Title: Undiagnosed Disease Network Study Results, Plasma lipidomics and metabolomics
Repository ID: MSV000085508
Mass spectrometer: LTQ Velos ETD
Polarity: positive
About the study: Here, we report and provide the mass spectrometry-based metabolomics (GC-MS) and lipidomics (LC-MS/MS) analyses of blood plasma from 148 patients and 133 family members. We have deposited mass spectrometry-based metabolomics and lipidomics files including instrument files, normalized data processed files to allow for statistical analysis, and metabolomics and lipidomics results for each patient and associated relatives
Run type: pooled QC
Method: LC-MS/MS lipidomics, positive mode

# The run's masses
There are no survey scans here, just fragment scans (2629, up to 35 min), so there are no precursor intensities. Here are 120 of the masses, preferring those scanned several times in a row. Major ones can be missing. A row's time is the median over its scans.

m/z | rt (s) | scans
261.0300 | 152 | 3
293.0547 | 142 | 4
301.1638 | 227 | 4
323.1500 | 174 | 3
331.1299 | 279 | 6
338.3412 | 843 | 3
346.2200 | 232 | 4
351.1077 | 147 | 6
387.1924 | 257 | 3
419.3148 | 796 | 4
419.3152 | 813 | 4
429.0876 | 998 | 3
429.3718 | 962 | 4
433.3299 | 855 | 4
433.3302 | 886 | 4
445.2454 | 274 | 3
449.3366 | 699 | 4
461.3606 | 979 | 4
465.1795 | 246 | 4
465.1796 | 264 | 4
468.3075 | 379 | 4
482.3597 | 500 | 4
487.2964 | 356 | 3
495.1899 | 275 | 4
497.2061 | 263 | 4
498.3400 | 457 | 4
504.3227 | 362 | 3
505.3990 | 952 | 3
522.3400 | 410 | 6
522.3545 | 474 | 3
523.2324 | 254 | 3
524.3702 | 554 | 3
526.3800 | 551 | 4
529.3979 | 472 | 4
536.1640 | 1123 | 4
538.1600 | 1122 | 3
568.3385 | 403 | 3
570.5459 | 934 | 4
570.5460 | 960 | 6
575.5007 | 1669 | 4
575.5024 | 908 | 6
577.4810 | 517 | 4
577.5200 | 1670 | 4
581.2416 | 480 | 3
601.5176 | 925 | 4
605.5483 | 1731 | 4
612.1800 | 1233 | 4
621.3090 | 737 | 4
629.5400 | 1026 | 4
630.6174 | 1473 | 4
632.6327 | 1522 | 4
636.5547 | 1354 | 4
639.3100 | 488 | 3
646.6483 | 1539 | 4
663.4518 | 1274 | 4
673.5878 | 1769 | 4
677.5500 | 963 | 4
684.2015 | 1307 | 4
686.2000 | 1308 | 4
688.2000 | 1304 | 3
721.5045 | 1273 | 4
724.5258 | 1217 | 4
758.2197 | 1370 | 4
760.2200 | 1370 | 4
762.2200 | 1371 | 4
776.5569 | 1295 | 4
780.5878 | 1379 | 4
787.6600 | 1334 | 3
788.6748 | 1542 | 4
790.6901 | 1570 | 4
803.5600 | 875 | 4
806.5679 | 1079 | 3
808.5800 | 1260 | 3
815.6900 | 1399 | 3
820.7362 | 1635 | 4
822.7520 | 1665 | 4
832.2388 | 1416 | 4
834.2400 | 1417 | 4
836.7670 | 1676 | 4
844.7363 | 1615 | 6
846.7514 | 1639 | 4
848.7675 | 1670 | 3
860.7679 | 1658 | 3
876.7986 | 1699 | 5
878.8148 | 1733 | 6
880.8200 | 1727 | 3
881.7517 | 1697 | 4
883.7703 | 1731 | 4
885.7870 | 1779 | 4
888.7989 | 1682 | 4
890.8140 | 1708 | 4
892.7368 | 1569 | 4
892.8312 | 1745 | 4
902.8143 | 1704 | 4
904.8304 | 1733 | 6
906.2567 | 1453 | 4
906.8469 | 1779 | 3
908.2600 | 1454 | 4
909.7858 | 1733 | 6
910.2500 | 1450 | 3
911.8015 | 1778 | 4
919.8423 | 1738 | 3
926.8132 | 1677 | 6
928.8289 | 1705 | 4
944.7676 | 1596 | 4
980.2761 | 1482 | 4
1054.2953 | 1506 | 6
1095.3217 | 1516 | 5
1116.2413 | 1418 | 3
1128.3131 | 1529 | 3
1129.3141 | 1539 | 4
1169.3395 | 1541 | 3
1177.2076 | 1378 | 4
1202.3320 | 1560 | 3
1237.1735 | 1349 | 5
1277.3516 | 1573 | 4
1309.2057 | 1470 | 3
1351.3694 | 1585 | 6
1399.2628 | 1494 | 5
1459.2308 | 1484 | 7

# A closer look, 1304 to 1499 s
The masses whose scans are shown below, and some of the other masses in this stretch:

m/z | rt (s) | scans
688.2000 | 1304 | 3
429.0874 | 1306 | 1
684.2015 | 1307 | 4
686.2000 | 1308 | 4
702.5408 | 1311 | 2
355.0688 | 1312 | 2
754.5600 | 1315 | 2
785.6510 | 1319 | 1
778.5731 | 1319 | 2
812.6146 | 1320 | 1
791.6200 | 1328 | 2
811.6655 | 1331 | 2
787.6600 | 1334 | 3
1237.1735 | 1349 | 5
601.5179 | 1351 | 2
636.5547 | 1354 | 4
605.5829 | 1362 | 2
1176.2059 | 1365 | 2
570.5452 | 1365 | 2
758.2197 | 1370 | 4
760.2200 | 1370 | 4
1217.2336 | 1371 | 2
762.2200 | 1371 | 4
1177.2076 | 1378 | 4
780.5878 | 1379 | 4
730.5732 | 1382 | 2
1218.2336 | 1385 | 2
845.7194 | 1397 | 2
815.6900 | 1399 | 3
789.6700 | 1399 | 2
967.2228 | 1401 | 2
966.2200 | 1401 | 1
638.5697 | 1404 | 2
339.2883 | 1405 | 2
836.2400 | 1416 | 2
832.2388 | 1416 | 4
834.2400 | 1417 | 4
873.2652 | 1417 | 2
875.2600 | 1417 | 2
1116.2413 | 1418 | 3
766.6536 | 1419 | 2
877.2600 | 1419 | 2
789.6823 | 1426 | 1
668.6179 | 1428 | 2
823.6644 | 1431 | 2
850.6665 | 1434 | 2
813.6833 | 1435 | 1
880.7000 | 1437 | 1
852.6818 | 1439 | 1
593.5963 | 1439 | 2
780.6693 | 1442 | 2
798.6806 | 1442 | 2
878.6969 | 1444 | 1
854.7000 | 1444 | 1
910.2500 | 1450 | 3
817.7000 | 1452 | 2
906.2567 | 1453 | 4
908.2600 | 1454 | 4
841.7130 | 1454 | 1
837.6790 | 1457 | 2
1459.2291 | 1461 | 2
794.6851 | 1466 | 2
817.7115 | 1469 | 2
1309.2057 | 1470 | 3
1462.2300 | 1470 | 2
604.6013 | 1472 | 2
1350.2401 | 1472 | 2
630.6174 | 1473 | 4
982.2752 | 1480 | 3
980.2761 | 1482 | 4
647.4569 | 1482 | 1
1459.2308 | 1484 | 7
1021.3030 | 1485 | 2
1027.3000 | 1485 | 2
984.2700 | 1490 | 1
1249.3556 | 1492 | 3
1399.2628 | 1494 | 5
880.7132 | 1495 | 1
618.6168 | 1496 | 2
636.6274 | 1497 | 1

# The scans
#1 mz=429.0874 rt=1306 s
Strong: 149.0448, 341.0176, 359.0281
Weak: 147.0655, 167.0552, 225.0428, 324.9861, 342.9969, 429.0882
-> Reads as siloxane background ion. (p = 0.95)

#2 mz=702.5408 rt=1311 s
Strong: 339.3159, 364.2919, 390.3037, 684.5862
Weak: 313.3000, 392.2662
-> Best ion formula, uncertain: C39H77NO7P+. This scan alone may not settle the call.

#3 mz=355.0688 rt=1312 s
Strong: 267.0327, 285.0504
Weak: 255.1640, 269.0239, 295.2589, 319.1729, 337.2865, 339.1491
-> Reads as siloxane background ion. This scan alone may not settle the call. (p = 0.93)

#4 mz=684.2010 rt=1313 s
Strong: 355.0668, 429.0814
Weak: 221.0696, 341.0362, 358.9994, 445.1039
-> Reads as siloxane background ion. This scan alone may not settle the call. (p = 0.93)

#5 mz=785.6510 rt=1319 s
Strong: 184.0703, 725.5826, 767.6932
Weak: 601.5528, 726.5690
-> Best ion formula, uncertain: C45H90N2O6P+.

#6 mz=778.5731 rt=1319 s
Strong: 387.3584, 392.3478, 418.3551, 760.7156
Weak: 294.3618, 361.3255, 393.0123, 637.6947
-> Ion formula C45H81NO7P+; adduct and structure open. This scan alone may not settle the call.

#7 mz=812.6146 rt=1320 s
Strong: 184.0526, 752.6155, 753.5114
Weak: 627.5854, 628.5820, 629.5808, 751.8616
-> Best ion formula, uncertain: C46H87NO8P+.

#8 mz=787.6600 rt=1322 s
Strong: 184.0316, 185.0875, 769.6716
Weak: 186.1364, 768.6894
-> Tentatively the lipid SM 40:2;O2 (C45H89N2O6P, [M+H]+). What was isolated is the M+2 isotope of that ion. (p = 0.54)

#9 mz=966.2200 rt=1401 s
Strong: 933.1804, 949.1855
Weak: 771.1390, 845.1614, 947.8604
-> Reads as siloxane background ion. This scan alone may not settle the call. (p = 0.93)

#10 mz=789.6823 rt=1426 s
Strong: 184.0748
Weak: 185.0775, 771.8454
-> Likely formula C45H93N2O6P ([M+H]+, ion C45H94N2O6P+). (p = 0.92). Class: Sphingolipids.
Peaks: 184.0748 = C12H10NO+

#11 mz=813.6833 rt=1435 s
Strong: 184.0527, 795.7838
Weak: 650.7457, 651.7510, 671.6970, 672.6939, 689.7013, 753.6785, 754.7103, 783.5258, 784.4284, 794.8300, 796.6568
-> Likely the lipid SM 42:2;O2 (C47H93N2O6P, [M+H]+). This scan alone may not settle the call. (p = 0.75)

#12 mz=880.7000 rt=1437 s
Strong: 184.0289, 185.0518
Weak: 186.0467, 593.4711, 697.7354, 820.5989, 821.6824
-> Tentatively the lipid PC 44:3 (C52H98NO8P, [M+H-H2O]+). What was isolated is the M+2 isotope of that ion. (p = 0.52)

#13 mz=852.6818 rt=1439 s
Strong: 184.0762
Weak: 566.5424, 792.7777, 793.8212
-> [M+H]+ of PC O-42:4, C50H94NO7P. (p = 0.95).
Peaks: 184.0762 = C12H10NO+

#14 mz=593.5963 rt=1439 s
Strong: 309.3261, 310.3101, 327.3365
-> [M+H]+ of C38H76N2O2; probably CCCCCCCCCCCCCCCCCC(=O)NCCNC(=O)CCCCCCCCCCCCCCCCC or a near isomer. (p = 0.75). Class: Fatty Acyls.
Peaks: 327.3365 = C20H43N2O+; 310.3101 = C20H40NO+; 309.3261 = C20H41N2+

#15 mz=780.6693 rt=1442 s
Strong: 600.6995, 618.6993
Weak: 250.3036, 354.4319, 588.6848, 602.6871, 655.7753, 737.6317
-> Ion formula C47H90NO7+; adduct and structure open. This scan alone may not settle the call. Much of the strong signal is not assigned to this ion.

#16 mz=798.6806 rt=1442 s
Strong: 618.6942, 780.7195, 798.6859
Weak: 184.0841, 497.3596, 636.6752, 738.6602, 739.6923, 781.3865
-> Ion formula C47H92NO8+; adduct and structure open. This scan alone may not settle the call. Much of the strong signal is not assigned to this ion.

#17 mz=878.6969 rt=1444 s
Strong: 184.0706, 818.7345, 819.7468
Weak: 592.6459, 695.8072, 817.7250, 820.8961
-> Best ion formula, uncertain: C52H97NO7P+. This scan alone may not settle the call.

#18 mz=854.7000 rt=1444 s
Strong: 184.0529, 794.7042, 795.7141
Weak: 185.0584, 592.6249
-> Best ion formula, uncertain: C50H97NO7P+. This scan alone may not settle the call. (p = 0.69)

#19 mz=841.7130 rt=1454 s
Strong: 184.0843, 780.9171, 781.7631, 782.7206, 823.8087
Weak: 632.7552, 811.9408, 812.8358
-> Best ion formula, uncertain: C49H98N2O6P+. This scan alone may not settle the call.

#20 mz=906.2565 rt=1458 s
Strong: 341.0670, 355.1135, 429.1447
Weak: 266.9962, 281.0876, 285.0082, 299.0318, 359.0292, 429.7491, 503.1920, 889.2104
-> Reads as siloxane background ion. This scan alone may not settle the call. (p = 0.93)

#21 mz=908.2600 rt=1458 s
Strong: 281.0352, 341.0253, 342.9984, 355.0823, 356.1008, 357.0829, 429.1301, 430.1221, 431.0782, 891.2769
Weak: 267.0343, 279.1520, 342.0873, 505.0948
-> Reads as siloxane background ion. This scan alone may not settle the call. (p = 0.93)

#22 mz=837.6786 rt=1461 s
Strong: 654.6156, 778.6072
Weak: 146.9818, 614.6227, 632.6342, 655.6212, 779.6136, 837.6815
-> Likely the lipid SM 42:1;O2 (C47H95N2O6P, [M+Na]+). (p = 0.83).
Peaks: 837.6815 = C47H95N2NaO6P+ (precursor); 778.6072 = C44H86NNaO6P+ (loss of C3H9N); 146.9818 = C2H5NaO4P+

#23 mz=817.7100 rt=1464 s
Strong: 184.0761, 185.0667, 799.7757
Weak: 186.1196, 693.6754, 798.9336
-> Likely formula C47H97N2O6P ([M+H]+, ion C47H98N2O6P+). (p = 0.81). Class: Sphingolipids. This scan alone may not settle the call.
Peaks: 184.0761 = C12H10NO+

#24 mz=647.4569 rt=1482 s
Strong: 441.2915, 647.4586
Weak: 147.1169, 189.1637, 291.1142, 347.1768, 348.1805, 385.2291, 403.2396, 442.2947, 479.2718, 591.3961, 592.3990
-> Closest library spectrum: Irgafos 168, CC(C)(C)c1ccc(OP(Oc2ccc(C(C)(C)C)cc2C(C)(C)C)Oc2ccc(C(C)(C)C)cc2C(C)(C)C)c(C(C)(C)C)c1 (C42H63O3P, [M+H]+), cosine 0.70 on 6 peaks; too weak to name it. Precursor loses C4H8 to 591.3961. Small ions: 147.1169 C11H15+.

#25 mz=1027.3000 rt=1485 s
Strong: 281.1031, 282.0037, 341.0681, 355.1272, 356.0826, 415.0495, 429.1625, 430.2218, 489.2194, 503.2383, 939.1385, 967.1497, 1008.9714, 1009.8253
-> Reads as siloxane background ion. This scan alone may not settle the call. (p = 0.93)

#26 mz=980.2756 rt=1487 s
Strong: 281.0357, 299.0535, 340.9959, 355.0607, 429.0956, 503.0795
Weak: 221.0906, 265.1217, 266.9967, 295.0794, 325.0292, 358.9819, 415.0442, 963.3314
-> Reads as siloxane background ion. This scan alone may not settle the call. (p = 0.93)

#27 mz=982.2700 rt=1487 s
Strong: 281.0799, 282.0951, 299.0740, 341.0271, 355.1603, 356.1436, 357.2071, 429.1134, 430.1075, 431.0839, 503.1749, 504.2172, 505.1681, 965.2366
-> Reads as siloxane background ion. This scan alone may not settle the call. (p = 0.88)

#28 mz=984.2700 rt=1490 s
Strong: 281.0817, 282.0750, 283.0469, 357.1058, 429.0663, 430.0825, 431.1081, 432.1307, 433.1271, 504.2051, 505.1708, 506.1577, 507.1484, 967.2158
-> Reads as siloxane background ion. This scan alone may not settle the call. (p = 0.93)

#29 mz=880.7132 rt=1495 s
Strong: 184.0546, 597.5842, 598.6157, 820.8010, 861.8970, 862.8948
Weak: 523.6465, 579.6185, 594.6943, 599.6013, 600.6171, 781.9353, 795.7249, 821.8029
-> Best ion formula, uncertain: C52H99NO7P+. This scan alone may not settle the call.

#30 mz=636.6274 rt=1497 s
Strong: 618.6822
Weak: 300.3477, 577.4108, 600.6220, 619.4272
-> Ion formula C41H82NO3+; adduct and structure open. This scan alone may not settle the call. Much of the strong signal is not assigned to this ion.

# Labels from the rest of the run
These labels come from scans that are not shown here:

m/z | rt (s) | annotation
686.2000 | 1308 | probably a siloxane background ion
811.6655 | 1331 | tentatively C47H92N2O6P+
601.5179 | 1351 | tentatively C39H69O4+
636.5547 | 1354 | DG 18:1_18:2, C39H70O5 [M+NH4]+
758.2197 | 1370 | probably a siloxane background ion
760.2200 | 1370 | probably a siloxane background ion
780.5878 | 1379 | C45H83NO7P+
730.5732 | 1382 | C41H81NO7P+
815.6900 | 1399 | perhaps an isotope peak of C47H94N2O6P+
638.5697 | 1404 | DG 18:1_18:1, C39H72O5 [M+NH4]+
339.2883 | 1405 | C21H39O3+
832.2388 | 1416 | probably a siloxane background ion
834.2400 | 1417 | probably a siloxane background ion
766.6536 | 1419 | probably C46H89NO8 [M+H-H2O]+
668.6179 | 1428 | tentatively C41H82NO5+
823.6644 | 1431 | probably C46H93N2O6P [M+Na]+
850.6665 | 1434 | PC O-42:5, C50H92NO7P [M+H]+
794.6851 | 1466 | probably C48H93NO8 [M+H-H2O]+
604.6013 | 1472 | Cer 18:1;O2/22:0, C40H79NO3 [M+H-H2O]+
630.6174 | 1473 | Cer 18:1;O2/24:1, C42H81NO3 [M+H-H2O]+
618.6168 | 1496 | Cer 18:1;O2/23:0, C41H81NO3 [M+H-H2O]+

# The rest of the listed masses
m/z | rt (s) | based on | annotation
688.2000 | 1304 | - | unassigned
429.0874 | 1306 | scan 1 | probably a siloxane background ion
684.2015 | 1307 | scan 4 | probably a siloxane background ion
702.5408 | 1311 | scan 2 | tentatively C39H77NO7P+
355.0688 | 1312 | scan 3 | probably a siloxane background ion
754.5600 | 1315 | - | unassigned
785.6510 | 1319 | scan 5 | tentatively C45H90N2O6P+
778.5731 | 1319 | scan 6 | probably C45H81NO7P+
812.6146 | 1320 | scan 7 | tentatively C46H87NO8P+
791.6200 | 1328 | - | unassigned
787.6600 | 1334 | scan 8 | perhaps an isotope peak of C45H90N2O6P+
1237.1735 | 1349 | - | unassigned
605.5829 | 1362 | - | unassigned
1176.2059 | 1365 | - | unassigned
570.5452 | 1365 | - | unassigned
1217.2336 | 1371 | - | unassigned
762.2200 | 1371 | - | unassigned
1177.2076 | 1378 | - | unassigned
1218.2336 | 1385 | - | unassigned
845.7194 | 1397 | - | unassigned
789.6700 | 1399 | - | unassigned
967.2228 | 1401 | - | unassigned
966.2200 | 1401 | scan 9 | probably a siloxane background ion
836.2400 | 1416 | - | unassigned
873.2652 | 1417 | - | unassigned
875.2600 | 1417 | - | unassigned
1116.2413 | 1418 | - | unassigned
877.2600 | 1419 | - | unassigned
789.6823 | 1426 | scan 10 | probably C45H93N2O6P [M+H]+
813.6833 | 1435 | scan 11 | likely SM 42:2;O2, C47H93N2O6P [M+H]+
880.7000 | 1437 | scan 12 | perhaps an isotope peak of C52H97NO7P+
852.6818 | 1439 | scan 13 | PC O-42:4, C50H94NO7P [M+H]+
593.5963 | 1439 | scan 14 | likely CCCCCCCCCCCCCCCCCC(=O)NCCNC(=O)CCCCCCCCCCCCCCCCC or an isomer, C38H76N2O2 [M+H]+, usually a lab contaminant
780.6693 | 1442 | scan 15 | probably C47H90NO7+ (the spectrum may be mixed)
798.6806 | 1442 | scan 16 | probably C47H92NO8+ (the spectrum may be mixed)
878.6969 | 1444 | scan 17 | tentatively C52H97NO7P+
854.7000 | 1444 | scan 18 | tentatively C50H97NO7P+
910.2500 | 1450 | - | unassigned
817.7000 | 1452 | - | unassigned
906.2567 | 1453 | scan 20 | probably a siloxane background ion
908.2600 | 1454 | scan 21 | probably a siloxane background ion
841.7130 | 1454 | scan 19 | tentatively C49H98N2O6P+
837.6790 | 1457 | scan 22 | likely SM 42:1;O2, C47H95N2O6P [M+Na]+
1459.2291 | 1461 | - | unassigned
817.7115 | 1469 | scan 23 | probably C47H97N2O6P [M+H]+
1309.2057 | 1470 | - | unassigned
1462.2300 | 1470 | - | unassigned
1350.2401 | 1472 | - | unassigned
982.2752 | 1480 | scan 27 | probably a siloxane background ion
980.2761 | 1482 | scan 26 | probably a siloxane background ion
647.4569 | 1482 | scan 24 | unassigned
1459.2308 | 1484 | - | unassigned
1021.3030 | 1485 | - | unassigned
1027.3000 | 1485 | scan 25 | probably a siloxane background ion
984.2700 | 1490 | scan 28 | probably a siloxane background ion
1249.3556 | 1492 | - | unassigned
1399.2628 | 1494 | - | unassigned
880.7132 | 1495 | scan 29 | tentatively C52H99NO7P+
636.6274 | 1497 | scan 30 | probably C41H82NO3+ (the spectrum may be mixed)